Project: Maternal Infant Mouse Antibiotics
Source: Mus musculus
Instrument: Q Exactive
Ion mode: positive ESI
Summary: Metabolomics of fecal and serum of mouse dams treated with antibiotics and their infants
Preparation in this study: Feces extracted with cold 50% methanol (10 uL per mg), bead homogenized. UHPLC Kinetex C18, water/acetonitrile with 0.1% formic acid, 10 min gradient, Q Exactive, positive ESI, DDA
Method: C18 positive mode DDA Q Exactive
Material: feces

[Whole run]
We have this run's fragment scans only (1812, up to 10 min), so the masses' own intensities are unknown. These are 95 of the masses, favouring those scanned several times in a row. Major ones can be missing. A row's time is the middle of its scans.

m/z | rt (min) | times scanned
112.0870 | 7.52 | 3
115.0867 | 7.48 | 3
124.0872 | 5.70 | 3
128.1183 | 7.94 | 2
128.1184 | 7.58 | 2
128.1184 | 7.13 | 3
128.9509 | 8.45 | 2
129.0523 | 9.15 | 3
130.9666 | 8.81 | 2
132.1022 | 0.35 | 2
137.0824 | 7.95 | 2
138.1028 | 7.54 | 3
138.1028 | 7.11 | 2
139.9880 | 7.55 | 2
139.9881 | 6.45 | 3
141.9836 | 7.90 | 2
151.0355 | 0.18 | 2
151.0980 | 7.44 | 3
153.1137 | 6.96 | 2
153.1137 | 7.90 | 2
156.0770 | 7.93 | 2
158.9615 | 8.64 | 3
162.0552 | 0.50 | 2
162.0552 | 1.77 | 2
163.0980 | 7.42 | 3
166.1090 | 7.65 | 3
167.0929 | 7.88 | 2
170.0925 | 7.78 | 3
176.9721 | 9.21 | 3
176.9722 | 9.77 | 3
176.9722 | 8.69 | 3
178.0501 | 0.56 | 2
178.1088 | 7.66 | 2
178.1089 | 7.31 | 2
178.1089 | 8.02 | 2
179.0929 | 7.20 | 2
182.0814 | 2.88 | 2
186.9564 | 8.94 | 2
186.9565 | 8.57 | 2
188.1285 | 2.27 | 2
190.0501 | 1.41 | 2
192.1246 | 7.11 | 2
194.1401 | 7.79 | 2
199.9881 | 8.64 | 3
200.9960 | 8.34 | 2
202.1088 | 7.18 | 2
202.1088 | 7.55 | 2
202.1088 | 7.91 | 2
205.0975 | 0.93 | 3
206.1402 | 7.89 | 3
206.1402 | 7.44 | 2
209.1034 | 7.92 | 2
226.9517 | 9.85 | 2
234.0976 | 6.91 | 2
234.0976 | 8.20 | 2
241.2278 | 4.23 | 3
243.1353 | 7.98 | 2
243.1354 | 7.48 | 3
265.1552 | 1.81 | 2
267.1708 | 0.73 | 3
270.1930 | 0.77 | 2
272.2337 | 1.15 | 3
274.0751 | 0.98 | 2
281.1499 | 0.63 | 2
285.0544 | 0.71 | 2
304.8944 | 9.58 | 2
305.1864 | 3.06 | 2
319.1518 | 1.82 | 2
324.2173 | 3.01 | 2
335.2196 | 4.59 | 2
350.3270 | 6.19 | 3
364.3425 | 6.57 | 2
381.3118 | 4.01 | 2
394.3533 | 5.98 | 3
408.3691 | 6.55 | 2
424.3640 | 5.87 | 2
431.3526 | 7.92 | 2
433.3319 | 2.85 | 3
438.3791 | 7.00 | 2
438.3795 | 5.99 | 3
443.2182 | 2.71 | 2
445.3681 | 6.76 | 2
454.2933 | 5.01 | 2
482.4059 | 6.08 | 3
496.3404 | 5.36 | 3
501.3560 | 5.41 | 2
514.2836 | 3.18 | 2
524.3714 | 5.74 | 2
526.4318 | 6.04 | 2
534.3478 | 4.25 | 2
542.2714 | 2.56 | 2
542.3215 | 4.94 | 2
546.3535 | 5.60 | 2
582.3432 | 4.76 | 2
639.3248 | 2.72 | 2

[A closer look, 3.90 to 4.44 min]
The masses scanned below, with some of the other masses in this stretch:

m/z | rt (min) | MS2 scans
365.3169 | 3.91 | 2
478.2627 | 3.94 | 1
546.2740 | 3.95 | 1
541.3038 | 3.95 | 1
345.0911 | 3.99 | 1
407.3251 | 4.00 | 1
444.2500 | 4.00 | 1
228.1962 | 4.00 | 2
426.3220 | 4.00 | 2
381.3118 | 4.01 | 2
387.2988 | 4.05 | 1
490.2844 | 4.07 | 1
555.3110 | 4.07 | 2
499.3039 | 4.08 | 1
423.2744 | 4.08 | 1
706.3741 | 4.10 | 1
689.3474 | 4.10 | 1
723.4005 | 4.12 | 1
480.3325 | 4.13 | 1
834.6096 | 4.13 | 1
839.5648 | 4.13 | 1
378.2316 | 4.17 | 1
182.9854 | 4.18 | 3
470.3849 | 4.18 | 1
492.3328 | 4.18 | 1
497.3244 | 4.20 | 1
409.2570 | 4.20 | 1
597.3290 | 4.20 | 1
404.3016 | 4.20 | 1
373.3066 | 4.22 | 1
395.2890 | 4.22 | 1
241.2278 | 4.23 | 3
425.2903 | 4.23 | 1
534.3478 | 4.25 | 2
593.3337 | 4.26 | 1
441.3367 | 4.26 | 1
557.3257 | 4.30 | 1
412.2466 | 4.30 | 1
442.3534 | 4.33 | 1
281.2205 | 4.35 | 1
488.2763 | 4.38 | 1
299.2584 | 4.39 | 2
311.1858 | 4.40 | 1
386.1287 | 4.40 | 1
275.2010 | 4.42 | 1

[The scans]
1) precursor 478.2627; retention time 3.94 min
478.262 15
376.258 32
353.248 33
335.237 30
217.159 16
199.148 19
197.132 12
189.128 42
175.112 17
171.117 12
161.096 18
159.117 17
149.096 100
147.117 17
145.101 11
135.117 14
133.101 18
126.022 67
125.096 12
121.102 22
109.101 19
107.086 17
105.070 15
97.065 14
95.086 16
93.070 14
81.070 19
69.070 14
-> Best ion formula, uncertain: C26H40NO5S+. Confidence 0.76. Class: Steroids and steroid derivatives.
Peaks:
  m/z 478.262 C26H40NO5S+ (precursor)
  m/z 353.248 C24H33O2+ (C2H7NO3S lost)
  m/z 335.237 C24H31O+
  m/z 217.159 C15H21O+
  m/z 199.148 C15H19+
  m/z 197.132 C15H17+
  m/z 189.128 C13H17O+
  m/z 175.112 C12H15O+
  m/z 171.117 C13H15+
  m/z 161.096 C11H13O+
  m/z 159.117 C12H15+
  m/z 149.096 C10H13O+
  m/z 147.117 C11H15+
  m/z 145.101 C11H13+
  m/z 135.117 C10H15+
  m/z 133.101 C10H13+
  m/z 126.022 C2H8NO3S+
  m/z 125.096 C8H13O+
  m/z 121.102 C9H13+
  m/z 109.101 C8H13+
  m/z 107.086 C8H11+
  m/z 105.070 C8H9+
  m/z 97.065 C6H9O+
  m/z 95.086 C7H11+
  m/z 93.070 C7H9+
  m/z 81.070 C6H9+
  m/z 69.070 C5H9+

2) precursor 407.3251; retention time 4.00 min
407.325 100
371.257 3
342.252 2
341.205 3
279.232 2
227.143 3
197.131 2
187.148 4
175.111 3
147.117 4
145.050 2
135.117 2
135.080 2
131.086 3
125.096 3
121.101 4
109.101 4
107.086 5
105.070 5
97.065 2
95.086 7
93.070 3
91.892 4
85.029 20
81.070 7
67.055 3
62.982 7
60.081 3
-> C22H44N2NaO3+; most likely C22H44N2O3 as [M+Na]+. No structure assigned. Another ion of the same compound would help confirm this. Confidence 0.91.
Peaks:
  m/z 407.325 C22H44N2NaO3+ (precursor)
  m/z 279.232 C18H31O2+
  m/z 187.148 C14H19+
  m/z 175.111 C12H15O+
  m/z 147.117 C11H15+
  m/z 135.117 C10H15+
  m/z 135.080 C9H11O+
  m/z 131.086 C10H11+
  m/z 125.096 C8H13O+
  m/z 121.101 C9H13+
  m/z 109.101 C8H13+
  m/z 107.086 C8H11+
  m/z 105.070 C8H9+
  m/z 97.065 C6H9O+
  m/z 95.086 C7H11+
  m/z 93.070 C7H9+
  m/z 85.029 C4H5O2+
  m/z 81.070 C6H9+
  m/z 67.055 C5H7+
  m/z 60.081 C3H10N+

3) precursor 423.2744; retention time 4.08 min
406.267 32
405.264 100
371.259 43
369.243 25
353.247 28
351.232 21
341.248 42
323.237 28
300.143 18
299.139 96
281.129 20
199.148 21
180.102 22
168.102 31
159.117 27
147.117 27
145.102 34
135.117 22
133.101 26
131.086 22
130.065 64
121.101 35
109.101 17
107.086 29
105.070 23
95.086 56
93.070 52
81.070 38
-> C24H39O6+; most likely C24H38O6 as [M+H]+. No structure assigned. A better scan would help confirm this. Confidence 0.89.
Peaks:
  m/z 405.264 C24H37O5+ (H2O lost)
  m/z 369.243 C24H33O3+ (3 H2O lost)
  m/z 351.232 C24H31O2+
  m/z 341.248 C23H33O2+
  m/z 323.237 C23H31O+
  m/z 199.148 C15H19+
  m/z 159.117 C12H15+
  m/z 147.117 C11H15+
  m/z 145.102 C11H13+
  m/z 135.117 C10H15+
  m/z 133.101 C10H13+
  m/z 131.086 C10H11+
  m/z 121.101 C9H13+
  m/z 109.101 C8H13+
  m/z 107.086 C8H11+
  m/z 105.070 C8H9+
  m/z 95.086 C7H11+
  m/z 93.070 C7H9+
  m/z 81.070 C6H9+

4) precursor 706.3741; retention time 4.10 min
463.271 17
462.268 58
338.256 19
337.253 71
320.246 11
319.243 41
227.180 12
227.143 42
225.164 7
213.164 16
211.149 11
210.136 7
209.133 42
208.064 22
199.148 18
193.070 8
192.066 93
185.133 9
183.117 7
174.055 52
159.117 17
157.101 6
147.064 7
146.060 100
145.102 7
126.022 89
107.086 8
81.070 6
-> Best ion formula, uncertain: C36H56N3O9S+. Confidence 0.56.
Peaks:
  m/z 462.268 C26H40NO4S+
  m/z 227.180 C17H23+
  m/z 227.143 C16H19O+
  m/z 225.164 C17H21+
  m/z 213.164 C16H21+
  m/z 211.149 C16H19+
  m/z 208.064 C7H14NO4S+
  m/z 199.148 C15H19+
  m/z 192.066 C10H10NO3+
  m/z 185.133 C14H17+
  m/z 183.117 C14H15+
  m/z 174.055 C10H8NO2+
  m/z 159.117 C12H15+
  m/z 157.101 C12H13+
  m/z 146.060 C9H8NO+
  m/z 145.102 C11H13+
  m/z 126.022 C2H8NO3S+
  m/z 107.086 C8H11+
  m/z 81.070 C6H9+

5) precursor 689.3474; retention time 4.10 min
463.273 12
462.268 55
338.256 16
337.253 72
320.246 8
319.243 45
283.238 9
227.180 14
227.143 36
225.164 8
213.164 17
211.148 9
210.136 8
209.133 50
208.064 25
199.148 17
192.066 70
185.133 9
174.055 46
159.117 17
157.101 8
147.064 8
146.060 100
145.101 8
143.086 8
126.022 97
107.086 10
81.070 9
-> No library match. No formula scored well. Low-mass fragments fit 159.117 C12H15+, 157.101 C12H13+, 145.101 C11H13+, 143.086 C11H11+, 107.086 C8H11+, 81.070 C6H9+.

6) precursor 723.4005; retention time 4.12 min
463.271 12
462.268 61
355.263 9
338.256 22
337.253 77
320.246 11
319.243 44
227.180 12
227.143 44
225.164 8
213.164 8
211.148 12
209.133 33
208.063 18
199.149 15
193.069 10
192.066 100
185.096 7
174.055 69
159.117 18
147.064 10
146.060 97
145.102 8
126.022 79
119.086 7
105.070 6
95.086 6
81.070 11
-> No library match. No formula scored well. Low-mass fragments fit 159.117 C12H15+, 145.102 C11H13+, 119.086 C9H11+, 105.070 C8H9+, 95.086 C7H11+, 81.070 C6H9+.

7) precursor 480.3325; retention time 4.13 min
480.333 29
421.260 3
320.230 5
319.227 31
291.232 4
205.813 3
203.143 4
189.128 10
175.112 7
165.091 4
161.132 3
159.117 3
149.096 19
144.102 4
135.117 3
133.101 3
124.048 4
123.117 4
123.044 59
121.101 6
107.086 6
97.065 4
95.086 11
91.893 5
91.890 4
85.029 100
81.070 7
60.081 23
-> acylcarnitine; CAR 20:4;O2; C27H45NO6; [M+H]+.
Peaks:
  m/z 480.333 C27H46NO6+ (precursor)
  m/z 319.227 C20H31O3+ (C7H15NO3 lost)
  m/z 291.232 C19H31O2+ (C8H15NO4 lost)
  m/z 203.143 C14H19O+
  m/z 189.128 C13H17O+
  m/z 175.112 C12H15O+
  m/z 149.096 C10H13O+
  m/z 144.102 C7H14NO2+
  m/z 123.044 C7H7O2+
  m/z 121.101 C9H13+
  m/z 107.086 C8H11+
  m/z 95.086 C7H11+
  m/z 85.029 C4H5O2+
  m/z 81.070 C6H9+
  m/z 60.081 C3H10N+

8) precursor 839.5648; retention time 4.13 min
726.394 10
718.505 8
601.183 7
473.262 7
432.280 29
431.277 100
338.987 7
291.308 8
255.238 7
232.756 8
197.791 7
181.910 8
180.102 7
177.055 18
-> Best ion formula, uncertain: C48H80NaO10+. A better scan would help confirm this. Confidence 0.77.
Peaks:
  m/z 431.277 C24H40NaO5+
  m/z 177.055 C10H9O3+

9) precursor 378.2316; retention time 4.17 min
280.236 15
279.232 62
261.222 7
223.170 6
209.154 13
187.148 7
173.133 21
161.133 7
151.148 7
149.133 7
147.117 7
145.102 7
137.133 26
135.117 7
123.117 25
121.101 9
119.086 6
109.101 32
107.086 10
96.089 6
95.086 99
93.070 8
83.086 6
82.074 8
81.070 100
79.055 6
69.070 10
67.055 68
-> C18H36NO5S+; most likely C18H32O5S as [M+NH4]+. No structure assigned. Confidence 0.81.
Peaks:
  m/z 279.232 C18H31O2+
  m/z 223.170 C14H23O2+
  m/z 209.154 C13H21O2+
  m/z 187.148 C14H19+
  m/z 173.133 C13H17+
  m/z 161.133 C12H17+
  m/z 151.148 C11H19+
  m/z 149.133 C11H17+
  m/z 147.117 C11H15+
  m/z 145.102 C11H13+
  m/z 137.133 C10H17+
  m/z 135.117 C10H15+
  m/z 123.117 C9H15+
  m/z 121.101 C9H13+
  m/z 119.086 C9H11+
  m/z 109.101 C8H13+
  m/z 107.086 C8H11+
  m/z 95.086 C7H11+
  m/z 93.070 C7H9+
  m/z 83.086 C6H11+
  m/z 81.070 C6H9+
  m/z 79.055 C6H7+
  m/z 69.070 C5H9+
  m/z 67.055 C5H7+

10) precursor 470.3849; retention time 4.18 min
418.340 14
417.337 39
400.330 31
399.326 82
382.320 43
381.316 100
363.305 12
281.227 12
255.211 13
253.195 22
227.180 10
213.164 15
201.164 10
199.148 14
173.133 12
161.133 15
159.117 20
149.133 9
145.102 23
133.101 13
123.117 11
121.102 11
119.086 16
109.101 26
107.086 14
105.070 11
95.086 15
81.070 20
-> C27H52NO5+; most likely C27H48O5 as [M+NH4]+. No structure assigned. Confidence 0.99. Class: Steroids and steroid derivatives.
Peaks:
  m/z 417.337 C27H45O3+ (2 H2O + NH3 lost)
  m/z 399.326 C27H43O2+
  m/z 381.316 C27H41O+
  m/z 255.211 C19H27+
  m/z 253.195 C19H25+
  m/z 227.180 C17H23+
  m/z 213.164 C16H21+
  m/z 201.164 C15H21+
  m/z 199.148 C15H19+
  m/z 173.133 C13H17+
  m/z 161.133 C12H17+
  m/z 159.117 C12H15+
  m/z 149.133 C11H17+
  m/z 145.102 C11H13+
  m/z 133.101 C10H13+
  m/z 123.117 C9H15+
  m/z 121.102 C9H13+
  m/z 119.086 C9H11+
  m/z 109.101 C8H13+
  m/z 107.086 C8H11+
  m/z 105.070 C8H9+
  m/z 95.086 C7H11+
  m/z 81.070 C6H9+
Chance of each structure for C27H48O5 [M+NH4]+:
  0.14 5beta-Bufol, CC(CCCC(C)(O)CO)C1CCC2C3C(O)CC4CC(O)CCC4(C)C3CC(O)C12C
  0.08 5b-Cholestane-3a,7a,12a,24,25-pentol, CC(CCC(O)C(C)(C)O)C1CCC2C3C(O)CC4CC(O)CCC4(C)C3CC(O)C12C
  0.05 5b-Cholestane-3a,7a,12a,23R,25-pentol, CC(CC(O)CC(C)(C)O)C1CCC2C3C(O)CC4CC(O)CCC4(C)C3CC(O)C12C
  0.04 5beta-cholestane-3alpha,7alpha,12alpha,24,26-pentol, CC(CO)C(O)CCC(C)C1CCC2C3C(O)CC4CC(O)CCC4(C)C3CC(O)C12C
  0.69 not listed

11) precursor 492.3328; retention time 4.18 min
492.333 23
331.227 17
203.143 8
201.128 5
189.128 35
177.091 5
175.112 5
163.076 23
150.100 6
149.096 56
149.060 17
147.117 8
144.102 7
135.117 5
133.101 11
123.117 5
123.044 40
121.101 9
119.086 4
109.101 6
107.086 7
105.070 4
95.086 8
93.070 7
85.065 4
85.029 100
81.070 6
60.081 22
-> Best ion formula, uncertain: C28H46NO6+. Confidence 0.88. Class: Fatty Acyls. A better scan would help confirm this.
Peaks:
  m/z 492.333 C28H46NO6+ (precursor)
  m/z 331.227 C21H31O3+ (C7H15NO3 lost)
  m/z 203.143 C14H19O+
  m/z 201.128 C14H17O+
  m/z 189.128 C13H17O+
  m/z 177.091 C11H13O2+
  m/z 175.112 C12H15O+
  m/z 163.076 C10H11O2+
  m/z 149.096 C10H13O+
  m/z 149.060 C9H9O2+
  m/z 147.117 C11H15+
  m/z 144.102 C7H14NO2+
  m/z 135.117 C10H15+
  m/z 133.101 C10H13+
  m/z 123.117 C9H15+
  m/z 123.044 C7H7O2+
  m/z 121.101 C9H13+
  m/z 119.086 C9H11+
  m/z 109.101 C8H13+
  m/z 107.086 C8H11+
  m/z 105.070 C8H9+
  m/z 95.086 C7H11+
  m/z 93.070 C7H9+
  m/z 85.065 C5H9O+
  m/z 85.029 C4H5O2+
  m/z 81.070 C6H9+
  m/z 60.081 C3H10N+

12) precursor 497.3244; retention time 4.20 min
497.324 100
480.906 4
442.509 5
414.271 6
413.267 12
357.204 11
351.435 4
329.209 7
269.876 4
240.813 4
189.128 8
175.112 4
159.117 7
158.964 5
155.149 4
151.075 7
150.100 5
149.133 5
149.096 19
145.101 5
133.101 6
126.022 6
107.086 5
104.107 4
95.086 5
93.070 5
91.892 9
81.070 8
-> Best ion formula, uncertain: C29H46NaO5+. Another ion of the same compound would help confirm this. Confidence 0.72.
Peaks:
  m/z 497.324 C29H46NaO5+ (precursor)
  m/z 413.267 C24H38NaO4+ (C5H8O lost)
  m/z 357.204 C20H30NaO4+ (C9H16O lost)
  m/z 329.209 C19H30NaO3+ (C10H16O2 lost)
  m/z 189.128 C13H17O+
  m/z 175.112 C12H15O+
  m/z 159.117 C12H15+
  m/z 151.075 C9H11O2+
  m/z 149.133 C11H17+
  m/z 149.096 C10H13O+
  m/z 145.101 C11H13+
  m/z 133.101 C10H13+
  m/z 107.086 C8H11+
  m/z 95.086 C7H11+
  m/z 93.070 C7H9+
  m/z 81.070 C6H9+

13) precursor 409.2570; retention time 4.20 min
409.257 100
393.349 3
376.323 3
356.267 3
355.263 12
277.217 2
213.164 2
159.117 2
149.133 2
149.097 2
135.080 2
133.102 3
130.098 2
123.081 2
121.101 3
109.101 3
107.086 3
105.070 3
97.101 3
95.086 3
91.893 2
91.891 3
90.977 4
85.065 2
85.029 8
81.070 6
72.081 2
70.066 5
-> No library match. No formula scored well. Low-mass fragments fit 159.117 C12H15+, 149.133 C11H17+, 149.097 C10H13O+, 135.080 C9H11O+, 133.102 C10H13+, 130.098 C5H12N3O+, 123.081 C8H11O+, 121.101 C9H13+, 109.101 C8H13+, 107.086 C8H11+, 105.070 C8H9+, 97.101 C7H13+, 95.086 C7H11+, 85.065 C5H9O+, 85.029 C4H5O2+, 81.070 C6H9+, 72.081 C4H10N+, 70.066 C4H8N+. Commonly read as 70.066 (proline immonium), though other structures fit.

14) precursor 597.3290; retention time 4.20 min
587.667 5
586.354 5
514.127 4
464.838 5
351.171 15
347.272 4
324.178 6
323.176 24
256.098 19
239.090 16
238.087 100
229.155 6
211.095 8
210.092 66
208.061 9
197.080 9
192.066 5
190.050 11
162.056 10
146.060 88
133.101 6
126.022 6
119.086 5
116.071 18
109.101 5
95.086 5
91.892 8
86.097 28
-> Best ion formula, uncertain: C32H45N4O7+. Another ion of the same compound would help confirm this. Confidence 0.78.
Peaks:
  m/z 351.171 C21H23N2O3+
  m/z 323.176 C20H23N2O2+
  m/z 256.098 C15H14NO3+
  m/z 238.087 C15H12NO2+
  m/z 229.155 C11H21N2O3+
  m/z 210.092 C14H12NO+
  m/z 208.061 C10H10NO4+
  m/z 197.080 C10H13O4+
  m/z 192.066 C10H10NO3+
  m/z 190.050 C10H8NO3+
  m/z 162.056 C9H8NO2+
  m/z 146.060 C9H8NO+
  m/z 133.101 C10H13+
  m/z 119.086 C9H11+
  m/z 116.071 C5H10NO2+
  m/z 109.101 C8H13+
  m/z 95.086 C7H11+
  m/z 86.097 C5H12N+

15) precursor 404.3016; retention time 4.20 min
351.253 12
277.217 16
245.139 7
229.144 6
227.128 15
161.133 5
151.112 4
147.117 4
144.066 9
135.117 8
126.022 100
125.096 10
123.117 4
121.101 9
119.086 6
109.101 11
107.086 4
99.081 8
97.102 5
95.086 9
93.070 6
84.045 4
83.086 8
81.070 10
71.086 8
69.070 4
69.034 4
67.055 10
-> Ion formula C21H42NO6+; adduct and structure open. A better scan would help confirm this. Much of the strong signal is not assigned to this ion.

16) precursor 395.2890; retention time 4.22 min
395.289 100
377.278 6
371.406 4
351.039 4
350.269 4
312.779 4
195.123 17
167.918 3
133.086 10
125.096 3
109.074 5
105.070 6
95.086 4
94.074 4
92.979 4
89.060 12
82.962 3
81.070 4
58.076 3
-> C20H40N2NaO4+; most likely C20H40N2O4 as [M+Na]+. No structure assigned. Confidence 0.90. Class: Carboxylic acids and derivatives. Another ion of the same compound would help confirm this.
Peaks:
  m/z 395.289 C20H40N2NaO4+ (precursor)
  m/z 377.278 C20H38N2NaO3+ (H2O lost)
  m/z 125.096 C8H13O+
  m/z 109.074 C4H10N2Na+
  m/z 105.070 C8H9+
  m/z 95.086 C7H11+
  m/z 81.070 C6H9+

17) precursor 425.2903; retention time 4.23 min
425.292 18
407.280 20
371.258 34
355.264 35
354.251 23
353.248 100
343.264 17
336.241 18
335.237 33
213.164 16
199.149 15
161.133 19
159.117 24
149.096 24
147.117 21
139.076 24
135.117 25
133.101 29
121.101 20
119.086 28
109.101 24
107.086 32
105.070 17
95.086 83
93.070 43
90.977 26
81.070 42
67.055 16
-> C24H41O6+; most likely C24H40O6 as [M+H]+. No structure assigned. Confidence 0.93. Class: Steroids and steroid derivatives.
Peaks:
  m/z 425.292 C24H41O6+ (precursor)
  m/z 407.280 C24H39O5+ (H2O lost)
  m/z 371.258 C24H35O3+ (3 H2O lost)
  m/z 353.248 C24H33O2+
  m/z 343.264 C23H35O2+
  m/z 335.237 C24H31O+
  m/z 213.164 C16H21+
  m/z 199.149 C15H19+
  m/z 161.133 C12H17+
  m/z 159.117 C12H15+
  m/z 149.096 C10H13O+
  m/z 147.117 C11H15+
  m/z 139.076 C8H11O2+
  m/z 135.117 C10H15+
  m/z 133.101 C10H13+
  m/z 121.101 C9H13+
  m/z 119.086 C9H11+
  m/z 109.101 C8H13+
  m/z 107.086 C8H11+
  m/z 105.070 C8H9+
  m/z 95.086 C7H11+
  m/z 93.070 C7H9+
  m/z 81.070 C6H9+
  m/z 67.055 C5H7+
Chance of each structure for C24H40O6 [M+H]+:
  0.25 CC(CCC(=O)O)C1CCC2C3C(O)C(O)C4CC(O)CCC4(C)C3CC(O)C12C
  0.07 CC(CCC(=O)O)C1CCC2C3C(O)C(O)C4CC(O)C(O)CC4(C)C3CCC12C
  0.05 CC(CCC(=O)O)C1(O)CCC2C3C(O)CC4(O)CC(O)CCC4(C)C3CCC21C
  0.04 CC(CC(O)C(=O)O)C1CCC2C3C(O)C(O)C4CC(O)CCC4(C)C3CCC12C (in silico)
  0.59 not listed

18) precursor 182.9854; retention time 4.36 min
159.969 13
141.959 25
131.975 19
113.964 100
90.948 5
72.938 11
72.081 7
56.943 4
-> Likely inorganic or metal-containing ion. Confidence 0.80.

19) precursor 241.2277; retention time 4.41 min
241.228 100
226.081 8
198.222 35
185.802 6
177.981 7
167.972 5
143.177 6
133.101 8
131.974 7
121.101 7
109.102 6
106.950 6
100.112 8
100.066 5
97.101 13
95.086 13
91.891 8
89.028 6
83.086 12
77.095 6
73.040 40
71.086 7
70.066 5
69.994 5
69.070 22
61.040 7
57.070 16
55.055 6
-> C14H29N2O+; most likely C14H28N2O as [M+H]+. No structure assigned. Confidence 0.86.
Peaks:
  m/z 241.228 C14H29N2O+ (precursor)
  m/z 198.222 C13H28N+ (HNCO lost)
  m/z 121.101 C9H13+
  m/z 109.102 C8H13+ (C6H16N2O lost)
  m/z 100.112 C6H14N+ (C8H15NO lost)
  m/z 97.101 C7H13+ (C7H16N2O lost)
  m/z 95.086 C7H11+ (C7H18N2O lost)
  m/z 83.086 C6H11+ (C8H18N2O lost)
  m/z 73.040 C2H5N2O+ (C12H24 lost)
  m/z 71.086 C5H11+ (C9H18N2O lost)
  m/z 70.066 C4H8N+ (C10H21NO lost)
  m/z 69.070 C5H9+ (C9H20N2O lost)
  m/z 57.070 C4H9+ (C10H20N2O lost)
  m/z 55.055 C4H7+ (C10H22N2O lost)
Chance of each structure for C14H28N2O [M+H]+:
  0.08 5,5-dipentyl-1,3-diazinan-2-one, CCCCCC1(CCCCC)CNC(=O)NC1
  0.08 4-undecylimidazolidin-2-one, CCCCCCCCCCCC1CNC(=O)N1
  0.84 not listed

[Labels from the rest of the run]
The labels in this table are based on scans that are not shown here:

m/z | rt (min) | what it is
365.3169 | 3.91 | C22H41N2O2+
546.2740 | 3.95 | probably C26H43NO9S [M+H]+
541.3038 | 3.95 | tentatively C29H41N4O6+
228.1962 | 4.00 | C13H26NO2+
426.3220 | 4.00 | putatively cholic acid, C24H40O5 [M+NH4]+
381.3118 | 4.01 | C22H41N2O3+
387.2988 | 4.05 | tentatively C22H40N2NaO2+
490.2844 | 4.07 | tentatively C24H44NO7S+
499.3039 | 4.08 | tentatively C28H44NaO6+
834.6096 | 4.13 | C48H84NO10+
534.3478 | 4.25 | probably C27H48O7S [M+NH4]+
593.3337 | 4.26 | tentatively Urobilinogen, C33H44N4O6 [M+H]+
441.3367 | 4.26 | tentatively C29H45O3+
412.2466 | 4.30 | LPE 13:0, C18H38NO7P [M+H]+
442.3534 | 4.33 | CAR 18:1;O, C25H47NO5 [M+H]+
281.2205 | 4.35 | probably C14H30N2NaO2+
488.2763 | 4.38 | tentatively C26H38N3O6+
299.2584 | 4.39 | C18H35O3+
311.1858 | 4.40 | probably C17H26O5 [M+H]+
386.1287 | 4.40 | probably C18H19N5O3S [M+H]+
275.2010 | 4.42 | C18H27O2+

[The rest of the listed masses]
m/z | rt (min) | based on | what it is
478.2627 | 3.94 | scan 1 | tentatively C26H40NO5S+
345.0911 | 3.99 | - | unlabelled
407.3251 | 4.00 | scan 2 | probably C22H44N2O3 [M+Na]+
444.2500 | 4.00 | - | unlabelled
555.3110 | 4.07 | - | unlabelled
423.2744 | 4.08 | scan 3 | probably C24H38O6 [M+H]+
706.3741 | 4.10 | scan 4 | tentatively C36H56N3O9S+
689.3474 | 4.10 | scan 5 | unlabelled
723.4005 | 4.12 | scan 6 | unlabelled
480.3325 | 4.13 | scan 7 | CAR 20:4;O2, C27H45NO6 [M+H]+
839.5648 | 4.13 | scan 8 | tentatively C48H80NaO10+
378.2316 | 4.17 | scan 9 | probably C18H32O5S [M+NH4]+
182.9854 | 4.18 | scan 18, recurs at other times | probably an inorganic or metal-containing ion (perhaps background, or a peak's tail)
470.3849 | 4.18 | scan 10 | probably C27H48O5 [M+NH4]+
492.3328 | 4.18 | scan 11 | tentatively C28H46NO6+
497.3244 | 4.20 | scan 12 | tentatively C29H46NaO5+
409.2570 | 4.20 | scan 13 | unlabelled
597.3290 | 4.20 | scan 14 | tentatively C32H45N4O7+
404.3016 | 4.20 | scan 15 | probably C21H42NO6+ (the spectrum may be mixed)
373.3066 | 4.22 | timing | probably [M+H]+ of the molecule that gives 395.2890 (C20H40N2O4)
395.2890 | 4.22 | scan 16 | probably C20H40N2O4 [M+Na]+
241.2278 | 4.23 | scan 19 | probably C14H28N2O [M+H]+
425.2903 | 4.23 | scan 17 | probably C24H40O6 [M+H]+
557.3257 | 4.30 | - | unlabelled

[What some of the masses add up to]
- At 4.22 min, 2 masses probably come from one molecule, C20H40N2O4: 395.2890 [M+Na]+ and 373.3066 [M+H]+.